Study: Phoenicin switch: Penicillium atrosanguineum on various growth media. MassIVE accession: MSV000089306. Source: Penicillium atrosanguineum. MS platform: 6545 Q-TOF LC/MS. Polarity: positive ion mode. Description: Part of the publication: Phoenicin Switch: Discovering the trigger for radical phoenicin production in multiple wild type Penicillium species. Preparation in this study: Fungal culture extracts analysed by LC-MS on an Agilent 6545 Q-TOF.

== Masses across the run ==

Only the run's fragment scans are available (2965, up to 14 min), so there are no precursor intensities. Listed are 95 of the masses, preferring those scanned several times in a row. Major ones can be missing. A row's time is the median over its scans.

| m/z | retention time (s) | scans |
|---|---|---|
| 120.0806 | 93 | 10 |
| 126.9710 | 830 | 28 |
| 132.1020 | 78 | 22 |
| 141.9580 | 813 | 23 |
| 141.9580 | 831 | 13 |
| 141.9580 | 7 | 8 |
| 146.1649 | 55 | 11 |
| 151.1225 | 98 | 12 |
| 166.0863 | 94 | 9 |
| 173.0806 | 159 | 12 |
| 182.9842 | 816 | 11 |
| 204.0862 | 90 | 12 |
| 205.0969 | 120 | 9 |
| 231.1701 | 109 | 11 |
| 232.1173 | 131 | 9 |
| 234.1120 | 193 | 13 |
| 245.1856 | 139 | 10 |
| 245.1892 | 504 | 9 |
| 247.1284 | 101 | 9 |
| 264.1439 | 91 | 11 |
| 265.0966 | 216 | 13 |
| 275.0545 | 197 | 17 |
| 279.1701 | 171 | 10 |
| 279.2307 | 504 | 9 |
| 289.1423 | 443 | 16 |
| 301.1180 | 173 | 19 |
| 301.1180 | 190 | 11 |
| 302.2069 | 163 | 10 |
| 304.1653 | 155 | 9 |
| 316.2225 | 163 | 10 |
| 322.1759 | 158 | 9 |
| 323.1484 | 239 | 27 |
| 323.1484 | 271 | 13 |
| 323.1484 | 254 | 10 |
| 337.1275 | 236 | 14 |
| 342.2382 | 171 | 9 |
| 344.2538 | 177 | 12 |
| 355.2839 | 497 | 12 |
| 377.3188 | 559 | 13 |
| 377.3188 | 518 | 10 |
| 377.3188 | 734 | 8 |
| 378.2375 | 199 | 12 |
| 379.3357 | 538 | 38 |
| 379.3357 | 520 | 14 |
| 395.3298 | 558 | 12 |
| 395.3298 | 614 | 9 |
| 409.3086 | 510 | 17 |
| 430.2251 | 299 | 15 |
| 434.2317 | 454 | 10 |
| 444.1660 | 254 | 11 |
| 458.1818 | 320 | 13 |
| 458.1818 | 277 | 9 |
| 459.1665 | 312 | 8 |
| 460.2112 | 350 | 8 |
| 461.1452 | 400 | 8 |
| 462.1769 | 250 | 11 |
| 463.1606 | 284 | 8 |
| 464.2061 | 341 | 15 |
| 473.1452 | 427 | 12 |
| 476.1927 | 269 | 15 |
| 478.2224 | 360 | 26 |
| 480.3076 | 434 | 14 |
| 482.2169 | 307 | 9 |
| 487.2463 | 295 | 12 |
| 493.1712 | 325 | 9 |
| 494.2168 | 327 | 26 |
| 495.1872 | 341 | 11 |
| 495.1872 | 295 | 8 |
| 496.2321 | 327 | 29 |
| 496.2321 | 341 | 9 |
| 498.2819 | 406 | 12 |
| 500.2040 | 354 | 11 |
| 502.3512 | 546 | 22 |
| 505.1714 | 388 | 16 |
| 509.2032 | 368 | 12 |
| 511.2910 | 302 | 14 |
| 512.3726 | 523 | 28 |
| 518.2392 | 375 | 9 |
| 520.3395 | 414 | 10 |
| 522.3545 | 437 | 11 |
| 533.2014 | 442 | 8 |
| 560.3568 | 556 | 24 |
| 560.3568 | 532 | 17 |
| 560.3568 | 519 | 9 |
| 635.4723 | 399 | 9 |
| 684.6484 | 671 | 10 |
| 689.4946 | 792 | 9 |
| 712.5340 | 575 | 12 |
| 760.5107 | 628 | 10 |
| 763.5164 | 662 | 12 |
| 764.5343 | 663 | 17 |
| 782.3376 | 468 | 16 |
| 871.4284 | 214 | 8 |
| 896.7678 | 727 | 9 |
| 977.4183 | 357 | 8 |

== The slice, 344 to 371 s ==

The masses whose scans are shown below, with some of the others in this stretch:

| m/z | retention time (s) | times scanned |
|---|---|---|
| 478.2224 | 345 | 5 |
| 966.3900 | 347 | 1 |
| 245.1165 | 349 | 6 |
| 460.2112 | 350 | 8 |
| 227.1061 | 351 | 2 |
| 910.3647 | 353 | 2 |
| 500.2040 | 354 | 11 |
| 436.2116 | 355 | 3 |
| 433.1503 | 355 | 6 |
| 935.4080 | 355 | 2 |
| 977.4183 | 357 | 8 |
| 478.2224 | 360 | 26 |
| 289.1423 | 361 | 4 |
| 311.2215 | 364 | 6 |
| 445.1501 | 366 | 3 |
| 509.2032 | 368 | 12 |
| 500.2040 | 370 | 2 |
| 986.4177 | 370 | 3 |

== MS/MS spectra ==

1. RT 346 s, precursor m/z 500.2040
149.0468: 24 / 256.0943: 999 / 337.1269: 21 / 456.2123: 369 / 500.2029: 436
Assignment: Tentative composition C28H31NNaO6+. This ion alone may not settle the call.
Peak assignments: 500.2029 precursor; 456.2123 C27H31NNaO4+ (loss of CO2); 256.0943 C13H15NNaO3+

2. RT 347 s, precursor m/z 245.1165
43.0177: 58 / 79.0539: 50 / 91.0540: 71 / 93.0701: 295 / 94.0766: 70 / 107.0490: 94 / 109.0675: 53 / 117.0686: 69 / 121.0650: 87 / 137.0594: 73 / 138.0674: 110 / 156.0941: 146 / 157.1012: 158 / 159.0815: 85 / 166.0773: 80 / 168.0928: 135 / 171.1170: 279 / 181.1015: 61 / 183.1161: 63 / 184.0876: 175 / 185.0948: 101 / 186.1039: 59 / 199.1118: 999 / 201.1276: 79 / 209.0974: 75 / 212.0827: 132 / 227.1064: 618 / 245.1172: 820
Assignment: Ion formula C15H17O3+; adduct and structure open.
Peak assignments: 245.1172 precursor; 227.1064 C15H15O2+ (loss of H2O); 212.0827 C14H12O2+•; 201.1276 C14H17O+ (loss of CO2); 199.1118 C14H15O+ (loss of CH2O2); 184.0876 C13H12O+•; 183.1161 C14H15+ (loss of CH2O3); 181.1015 C14H13+ (loss of CH2O2 + H2O); 171.1170 C13H15+ (loss of C2H2O3); 168.0928 C13H12+•; 157.1012 C12H13+ (loss of C3H4O3); 138.0674 C8H10O2+•; 137.0594 C8H9O2+ (loss of C7H8O); 121.0650 C8H9O+ (loss of C7H8O2); 107.0490 C7H7O+ (loss of C8H10O2); 93.0701 C7H9+ (loss of C8H8O3); 91.0540 C7H7+ (loss of C8H10O3); 79.0539 C6H7+ (loss of C9H10O3); 43.0177 C2H3O+

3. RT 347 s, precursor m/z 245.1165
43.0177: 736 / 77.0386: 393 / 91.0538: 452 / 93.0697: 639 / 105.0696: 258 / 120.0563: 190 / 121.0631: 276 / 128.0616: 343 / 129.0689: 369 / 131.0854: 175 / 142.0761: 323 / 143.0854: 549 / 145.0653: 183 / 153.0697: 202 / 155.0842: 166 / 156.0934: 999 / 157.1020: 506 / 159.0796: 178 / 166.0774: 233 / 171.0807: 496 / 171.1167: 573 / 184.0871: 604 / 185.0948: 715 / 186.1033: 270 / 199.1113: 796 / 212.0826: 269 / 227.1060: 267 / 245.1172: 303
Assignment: Ion formula C15H17O3+; adduct and structure open.
Peak assignments: 245.1172 precursor; 227.1060 C15H15O2+ (loss of H2O); 212.0826 C14H12O2+•; 199.1113 C14H15O+ (loss of CH2O2); 186.1033 C13H14O+•; 184.0871 C13H12O+•; 171.1167 C13H15+ (loss of C2H2O3); 171.0807 C12H11O+ (loss of C3H6O2); 166.0774 C13H10+•; 159.0796 C11H11O+ (loss of C4H6O2); 156.0934 C12H12+•; 153.0697 C12H9+ (loss of C3H8O3); 145.0653 C10H9O+ (loss of C5H8O2); 143.0854 C11H11+ (loss of C4H6O3); 131.0854 C10H11+ (loss of C5H6O3); 129.0689 C10H9+ (loss of C5H8O3); 128.0616 C10H8+•; 120.0563 C8H8O+•; 105.0696 C8H9+ (loss of C7H8O3); 93.0697 C7H9+ (loss of C8H8O3); 91.0538 C7H7+ (loss of C8H10O3); 77.0386 C6H5+ (loss of C9H12O3); 43.0177 C2H3O+

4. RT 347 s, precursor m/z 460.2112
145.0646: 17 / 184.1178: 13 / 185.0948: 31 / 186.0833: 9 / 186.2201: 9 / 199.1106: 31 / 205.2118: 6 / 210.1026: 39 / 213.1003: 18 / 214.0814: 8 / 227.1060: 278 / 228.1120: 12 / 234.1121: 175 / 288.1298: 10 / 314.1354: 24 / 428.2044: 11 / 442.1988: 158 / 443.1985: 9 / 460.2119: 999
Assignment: Ion formula C28H30NO5+; adduct and structure open.
Peak assignments: 460.2119 precursor; 442.1988 C28H28NO4+ (loss of H2O); 234.1121 C13H16NO3+; 227.1060 C15H15O2+; 210.1026 C15H14O+•; 199.1106 C14H15O+; 145.0646 C10H9O+

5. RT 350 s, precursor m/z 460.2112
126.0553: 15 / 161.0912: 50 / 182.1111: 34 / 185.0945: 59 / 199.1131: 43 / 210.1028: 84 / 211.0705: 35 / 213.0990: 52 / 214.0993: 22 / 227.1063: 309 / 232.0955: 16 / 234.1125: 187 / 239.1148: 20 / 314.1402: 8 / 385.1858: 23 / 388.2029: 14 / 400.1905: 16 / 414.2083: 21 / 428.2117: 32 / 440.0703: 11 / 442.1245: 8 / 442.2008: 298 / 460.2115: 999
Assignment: Ion formula C28H30NO5+; adduct and structure open.
Peak assignments: 460.2115 precursor; 442.2008 C28H28NO4+ (loss of H2O); 400.1905 C26H26NO3+ (loss of C2H4O2); 234.1125 C13H16NO3+; 232.0955 C13H14NO3+; 227.1063 C15H15O2+; 213.0990 C10H15NO4+•; 210.1028 C15H14O+•; 126.0553 C6H8NO2+

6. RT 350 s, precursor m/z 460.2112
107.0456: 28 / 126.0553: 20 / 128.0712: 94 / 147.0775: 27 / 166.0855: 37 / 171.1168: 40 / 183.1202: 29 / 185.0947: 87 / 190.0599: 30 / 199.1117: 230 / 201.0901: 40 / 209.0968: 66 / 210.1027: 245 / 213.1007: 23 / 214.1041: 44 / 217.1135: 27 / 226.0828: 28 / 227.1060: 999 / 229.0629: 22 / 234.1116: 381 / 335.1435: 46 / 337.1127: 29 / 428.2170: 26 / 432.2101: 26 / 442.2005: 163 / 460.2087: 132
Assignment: Ion formula C28H30NO5+; adduct and structure open.
Peak assignments: 460.2087 precursor; 442.2005 C28H28NO4+ (loss of H2O); 335.1435 C25H19O+; 234.1116 C13H16NO3+; 227.1060 C15H15O2+; 210.1027 C15H14O+•; 209.0968 C15H13O+; 201.0901 C13H13O2+; 199.1117 C14H15O+; 171.1168 C13H15+; 128.0712 C6H10NO2+

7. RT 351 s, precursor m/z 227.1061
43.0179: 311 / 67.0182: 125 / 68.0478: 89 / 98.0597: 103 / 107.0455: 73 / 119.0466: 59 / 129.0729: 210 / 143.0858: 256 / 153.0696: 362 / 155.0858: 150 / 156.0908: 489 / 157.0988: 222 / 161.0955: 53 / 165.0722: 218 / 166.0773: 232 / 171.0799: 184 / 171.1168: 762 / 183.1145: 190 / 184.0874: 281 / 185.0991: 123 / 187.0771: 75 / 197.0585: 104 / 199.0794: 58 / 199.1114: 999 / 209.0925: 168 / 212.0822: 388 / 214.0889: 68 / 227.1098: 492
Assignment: Ion formula C15H15O2+; adduct and structure open.
Peak assignments: 212.0822 C14H12O2+•; 199.1114 C14H15O+ (loss of CO); 197.0585 C13H9O2+ (loss of C2H6); 184.0874 C13H12O+•; 171.1168 C13H15+ (loss of C2O2); 171.0799 C12H11O+ (loss of C3H4O); 166.0773 C13H10+•; 161.0955 C11H13O+ (loss of C4H2O); 155.0858 C12H11+ (loss of C3H4O2); 153.0696 C12H9+ (loss of C3H6O2); 143.0858 C11H11+ (loss of C4H4O2); 67.0182 C4H3O+ (loss of C11H12O); 43.0179 C2H3O+ (loss of C13H12O)

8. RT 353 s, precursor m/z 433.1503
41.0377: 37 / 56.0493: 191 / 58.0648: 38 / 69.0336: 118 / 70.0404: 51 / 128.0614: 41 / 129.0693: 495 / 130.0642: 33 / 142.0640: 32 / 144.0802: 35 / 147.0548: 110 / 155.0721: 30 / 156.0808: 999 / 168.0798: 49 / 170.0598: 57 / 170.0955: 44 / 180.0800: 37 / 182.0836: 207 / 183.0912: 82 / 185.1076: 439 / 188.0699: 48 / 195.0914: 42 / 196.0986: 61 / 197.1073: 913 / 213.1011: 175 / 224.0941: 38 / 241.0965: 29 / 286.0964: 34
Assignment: Ion formula C23H21N4O5+; adduct and structure open. Class: Carboxylic acids and derivatives.
Peak assignments: 213.1011 C13H13N2O+; 197.1073 C13H13N2+; 195.0914 C13H11N2+; 188.0699 C11H10NO2+; 185.1076 C12H13N2+; 183.0912 C12H11N2+; 182.0836 C12H10N2+•; 170.0955 C12H12N+; 170.0598 C11H8NO+; 168.0798 C12H10N+; 156.0808 C11H10N+; 147.0548 C8H7N2O+; 129.0693 C10H9+; 69.0336 C4H5O+; 56.0493 C3H6N+

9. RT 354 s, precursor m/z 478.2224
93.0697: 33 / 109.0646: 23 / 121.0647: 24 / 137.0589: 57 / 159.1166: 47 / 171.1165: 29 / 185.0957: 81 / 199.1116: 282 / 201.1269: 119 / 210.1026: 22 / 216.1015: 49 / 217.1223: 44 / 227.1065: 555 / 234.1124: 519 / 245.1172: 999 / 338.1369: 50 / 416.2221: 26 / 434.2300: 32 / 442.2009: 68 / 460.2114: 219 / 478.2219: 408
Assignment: Ion formula C28H32NO6+; adduct and structure open.
Peak assignments: 478.2219 precursor; 460.2114 C28H30NO5+ (loss of H2O); 442.2009 C28H28NO4+ (loss of 2 H2O); 338.1369 C20H20NO4+ (loss of C8H12O2); 245.1172 C15H17O3+; 234.1124 C13H16NO3+; 227.1065 C15H15O2+; 217.1223 C14H17O2+; 216.1015 C13H14NO2+; 201.1269 C14H17O+; 199.1116 C14H15O+; 185.0957 C13H13O+; 159.1166 C12H15+; 137.0589 C8H9O2+

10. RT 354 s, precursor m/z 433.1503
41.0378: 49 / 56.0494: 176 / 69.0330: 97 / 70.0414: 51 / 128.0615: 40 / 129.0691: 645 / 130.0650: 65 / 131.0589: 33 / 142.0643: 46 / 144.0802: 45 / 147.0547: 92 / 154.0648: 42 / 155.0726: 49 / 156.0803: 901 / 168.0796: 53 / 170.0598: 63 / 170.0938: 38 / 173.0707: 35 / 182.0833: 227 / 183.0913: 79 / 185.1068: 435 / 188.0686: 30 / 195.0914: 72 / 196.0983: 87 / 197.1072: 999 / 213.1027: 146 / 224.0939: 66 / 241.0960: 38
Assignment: Ion formula C23H21N4O5+; adduct and structure open. Class: Carboxylic acids and derivatives.
Peak assignments: 213.1027 C13H13N2O+; 197.1072 C13H13N2+; 195.0914 C13H11N2+; 185.1068 C12H13N2+; 183.0913 C12H11N2+; 182.0833 C12H10N2+•; 170.0598 C11H8NO+; 168.0796 C12H10N+; 156.0803 C11H10N+; 154.0648 C11H8N+; 147.0547 C8H7N2O+; 144.0802 C10H10N+; 142.0643 C10H8N+; 130.0650 C9H8N+; 129.0691 C10H9+; 69.0330 C4H5O+; 56.0494 C3H6N+; 41.0378 C3H5+

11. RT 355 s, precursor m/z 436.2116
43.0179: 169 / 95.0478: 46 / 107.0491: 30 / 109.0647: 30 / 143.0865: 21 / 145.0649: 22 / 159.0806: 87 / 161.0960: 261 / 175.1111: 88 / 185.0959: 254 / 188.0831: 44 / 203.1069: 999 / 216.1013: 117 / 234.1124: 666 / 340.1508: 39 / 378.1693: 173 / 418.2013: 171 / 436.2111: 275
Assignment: Ion formula C26H30NO5+; adduct and structure open.
Peak assignments: 436.2111 precursor; 418.2013 C26H28NO4+ (loss of H2O); 378.1693 C23H24NO4+ (loss of C3H6O); 234.1124 C13H16NO3+; 216.1013 C13H14NO2+; 203.1069 C13H15O2+; 185.0959 C13H13O+; 175.1111 C12H15O+; 161.0960 C11H13O+; 159.0806 C11H11O+; 43.0179 C2H3O+

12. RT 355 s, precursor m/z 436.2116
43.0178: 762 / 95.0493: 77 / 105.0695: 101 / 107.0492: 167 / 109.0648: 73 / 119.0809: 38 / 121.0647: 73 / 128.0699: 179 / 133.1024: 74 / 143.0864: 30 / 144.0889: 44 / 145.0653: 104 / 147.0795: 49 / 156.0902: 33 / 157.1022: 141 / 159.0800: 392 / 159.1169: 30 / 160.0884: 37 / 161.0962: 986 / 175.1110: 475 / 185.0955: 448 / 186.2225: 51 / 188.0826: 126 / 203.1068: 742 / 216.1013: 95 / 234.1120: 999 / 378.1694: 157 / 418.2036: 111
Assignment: Ion formula C26H30NO5+; adduct and structure open. A better scan would help confirm this.
Peak assignments: 378.1694 C23H24NO4+ (loss of C3H6O); 234.1120 C13H16NO3+; 216.1013 C13H14NO2+; 203.1068 C13H15O2+; 188.0826 C12H12O2+•; 185.0955 C13H13O+; 175.1110 C12H15O+; 161.0962 C11H13O+; 159.0800 C11H11O+; 147.0795 C10H11O+; 145.0653 C10H9O+; 128.0699 C6H10NO2+; 121.0647 C8H9O+; 109.0648 C7H9O+; 107.0492 C7H7O+; 105.0695 C8H9+; 95.0493 C6H7O+; 43.0178 C2H3O+

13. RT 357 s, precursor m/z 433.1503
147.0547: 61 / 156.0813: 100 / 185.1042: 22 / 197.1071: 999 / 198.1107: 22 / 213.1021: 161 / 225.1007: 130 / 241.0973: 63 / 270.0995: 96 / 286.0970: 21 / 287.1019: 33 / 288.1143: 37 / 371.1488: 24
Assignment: Ion formula C23H21N4O5+; adduct and structure open. Class: Carboxylic acids and derivatives.
Peak assignments: 241.0973 C14H13N2O2+ (loss of C9H8N2O3); 213.1021 C13H13N2O+; 197.1071 C13H13N2+; 156.0813 C11H10N+; 147.0547 C8H7N2O+

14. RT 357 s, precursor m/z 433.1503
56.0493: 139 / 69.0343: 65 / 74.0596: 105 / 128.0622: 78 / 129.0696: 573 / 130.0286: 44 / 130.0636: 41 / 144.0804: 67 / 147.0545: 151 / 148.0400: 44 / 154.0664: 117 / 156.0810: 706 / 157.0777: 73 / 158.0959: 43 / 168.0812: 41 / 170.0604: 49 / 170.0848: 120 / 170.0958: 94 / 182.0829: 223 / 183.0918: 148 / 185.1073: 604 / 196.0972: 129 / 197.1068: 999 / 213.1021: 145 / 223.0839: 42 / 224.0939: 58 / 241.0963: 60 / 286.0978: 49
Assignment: Ion formula C23H21N4O5+; adduct and structure open. Class: Carboxylic acids and derivatives.
Peak assignments: 286.0978 C18H12N3O+ (loss of C5H9NO4); 241.0963 C14H13N2O2+ (loss of C9H8N2O3); 213.1021 C13H13N2O+; 197.1068 C13H13N2+; 196.0972 C10H14NO3+; 185.1073 C12H13N2+; 183.0918 C12H11N2+; 182.0829 C12H10N2+•; 170.0958 C12H12N+; 170.0604 C11H8NO+; 168.0812 C12H10N+; 158.0959 C11H12N+; 156.0810 C11H10N+; 148.0400 C8H6NO2+; 147.0545 C8H7N2O+; 144.0804 C10H10N+; 129.0696 C10H9+; 74.0596 C3H8NO+; 69.0343 C4H5O+; 56.0493 C3H6N+

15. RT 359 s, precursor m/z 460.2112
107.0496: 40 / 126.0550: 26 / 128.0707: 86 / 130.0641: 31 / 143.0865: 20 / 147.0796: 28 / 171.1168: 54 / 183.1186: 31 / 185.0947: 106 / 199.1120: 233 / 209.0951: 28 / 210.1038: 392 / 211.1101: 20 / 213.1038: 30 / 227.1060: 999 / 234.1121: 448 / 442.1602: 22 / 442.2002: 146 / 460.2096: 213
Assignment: Ion formula C28H30NO5+; adduct and structure open.
Peak assignments: 460.2096 precursor; 442.2002 C28H28NO4+ (loss of H2O); 234.1121 C13H16NO3+; 227.1060 C15H15O2+; 210.1038 C15H14O+•; 199.1120 C14H15O+; 171.1168 C13H15+; 128.0707 C6H10NO2+

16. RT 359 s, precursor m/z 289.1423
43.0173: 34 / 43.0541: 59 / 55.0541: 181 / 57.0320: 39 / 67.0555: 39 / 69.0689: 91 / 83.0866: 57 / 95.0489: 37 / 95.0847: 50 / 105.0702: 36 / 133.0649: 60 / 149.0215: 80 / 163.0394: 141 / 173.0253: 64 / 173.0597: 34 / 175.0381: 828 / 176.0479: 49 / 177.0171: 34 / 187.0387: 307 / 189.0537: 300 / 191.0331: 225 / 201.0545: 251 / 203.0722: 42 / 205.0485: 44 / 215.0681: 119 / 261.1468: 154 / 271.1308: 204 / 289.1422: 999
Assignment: Ion formula C17H21O4+; adduct and structure open.
Peak assignments: 289.1422 precursor; 205.0485 C11H9O4+ (loss of C6H12); 201.0545 C12H9O3+ (loss of C5H12O); 191.0331 C10H7O4+ (loss of C7H14); 189.0537 C11H9O3+ (loss of C6H12O); 187.0387 C11H7O3+ (loss of C6H14O); 177.0171 C9H5O4+ (loss of C8H16); 175.0381 C10H7O3+ (loss of C7H14O); 173.0597 C11H9O2+ (loss of C6H12O2); 163.0394 C9H7O3+ (loss of C8H14O); 133.0649 C9H9O+ (loss of C8H12O3); 105.0702 C8H9+ (loss of C9H12O4); 95.0847 C7H11+ (loss of C10H10O4); 95.0489 C6H7O+ (loss of C11H14O3); 69.0689 C5H9+; 55.0541 C4H7+; 43.0541 C3H7+; 43.0173 C2H3O+

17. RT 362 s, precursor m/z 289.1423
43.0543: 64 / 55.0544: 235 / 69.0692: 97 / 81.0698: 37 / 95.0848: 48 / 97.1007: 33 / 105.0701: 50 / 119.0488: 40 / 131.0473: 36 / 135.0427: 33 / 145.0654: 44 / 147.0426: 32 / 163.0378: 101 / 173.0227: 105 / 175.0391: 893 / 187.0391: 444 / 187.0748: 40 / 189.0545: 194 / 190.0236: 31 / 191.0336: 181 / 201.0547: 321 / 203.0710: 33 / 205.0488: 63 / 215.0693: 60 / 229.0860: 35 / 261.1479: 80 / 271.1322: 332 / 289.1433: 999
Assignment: Ion formula C17H21O4+; adduct and structure open.
Peak assignments: 289.1433 precursor; 271.1322 C17H19O3+ (loss of H2O); 261.1479 C16H21O3+ (loss of CO); 215.0693 C13H11O3+ (loss of C4H10O); 205.0488 C11H9O4+ (loss of C6H12); 201.0547 C12H9O3+ (loss of C5H12O); 191.0336 C10H7O4+ (loss of C7H14); 189.0545 C11H9O3+ (loss of C6H12O); 187.0748 C12H11O2+ (loss of C5H10O2); 187.0391 C11H7O3+ (loss of C6H14O); 175.0391 C10H7O3+ (loss of C7H14O); 163.0378 C9H7O3+ (loss of C8H14O); 145.0654 C10H9O+ (loss of C7H12O3); 119.0488 C8H7O+ (loss of C9H14O3); 105.0701 C8H9+ (loss of C9H12O4); 95.0848 C7H11+ (loss of C10H10O4); 81.0698 C6H9+; 69.0692 C5H9+; 55.0544 C4H7+; 43.0543 C3H7+

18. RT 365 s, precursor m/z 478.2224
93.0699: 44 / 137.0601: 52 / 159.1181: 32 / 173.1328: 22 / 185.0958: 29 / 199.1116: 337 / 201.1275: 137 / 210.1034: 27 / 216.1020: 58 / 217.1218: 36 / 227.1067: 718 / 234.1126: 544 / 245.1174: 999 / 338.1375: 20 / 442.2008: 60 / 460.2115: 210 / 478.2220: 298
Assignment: Ion formula C28H32NO6+; adduct and structure open.
Peak assignments: 478.2220 precursor; 460.2115 C28H30NO5+ (loss of H2O); 442.2008 C28H28NO4+ (loss of 2 H2O); 245.1174 C15H17O3+; 234.1126 C13H16NO3+; 227.1067 C15H15O2+; 216.1020 C13H14NO2+; 201.1275 C14H17O+; 199.1116 C14H15O+; 137.0601 C8H9O2+; 93.0699 C7H9+

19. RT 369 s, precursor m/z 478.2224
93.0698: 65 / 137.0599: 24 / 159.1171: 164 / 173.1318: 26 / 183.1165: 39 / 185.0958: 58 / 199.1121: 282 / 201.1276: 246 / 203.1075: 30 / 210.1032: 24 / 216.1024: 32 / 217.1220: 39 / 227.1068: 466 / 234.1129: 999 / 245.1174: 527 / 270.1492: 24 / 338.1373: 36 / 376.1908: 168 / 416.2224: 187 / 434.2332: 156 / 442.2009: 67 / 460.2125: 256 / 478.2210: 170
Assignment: Ion formula C28H32NO6+; adduct and structure open.
Peak assignments: 478.2210 precursor; 460.2125 C28H30NO5+ (loss of H2O); 442.2009 C28H28NO4+ (loss of 2 H2O); 434.2332 C27H32NO4+ (loss of CO2); 416.2224 C27H30NO3+ (loss of CH2O3); 376.1908 C24H26NO3+ (loss of C4H6O3); 245.1174 C15H17O3+; 234.1129 C13H16NO3+; 227.1068 C15H15O2+; 201.1276 C14H17O+; 199.1121 C14H15O+; 185.0958 C13H13O+; 159.1171 C12H15+; 93.0698 C7H9+

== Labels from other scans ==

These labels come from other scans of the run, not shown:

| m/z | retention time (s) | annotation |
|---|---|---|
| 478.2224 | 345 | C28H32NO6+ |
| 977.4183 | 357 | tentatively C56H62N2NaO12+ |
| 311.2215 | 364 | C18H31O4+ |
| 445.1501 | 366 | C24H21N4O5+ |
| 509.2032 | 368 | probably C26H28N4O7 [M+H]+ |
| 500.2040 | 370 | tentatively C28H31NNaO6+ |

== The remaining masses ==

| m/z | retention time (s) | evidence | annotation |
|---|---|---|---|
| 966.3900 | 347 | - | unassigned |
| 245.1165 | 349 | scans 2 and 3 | C15H17O3+ |
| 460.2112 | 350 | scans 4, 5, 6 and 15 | C28H30NO5+ |
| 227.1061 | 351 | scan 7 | C15H15O2+ |
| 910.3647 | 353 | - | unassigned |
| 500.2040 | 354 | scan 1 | tentatively C28H31NNaO6+ |
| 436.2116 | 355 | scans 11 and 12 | C26H30NO5+ |
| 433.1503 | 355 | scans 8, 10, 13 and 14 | C23H21N4O5+ |
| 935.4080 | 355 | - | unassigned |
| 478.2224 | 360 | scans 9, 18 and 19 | C28H32NO6+ |
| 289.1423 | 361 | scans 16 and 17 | C17H21O4+ |
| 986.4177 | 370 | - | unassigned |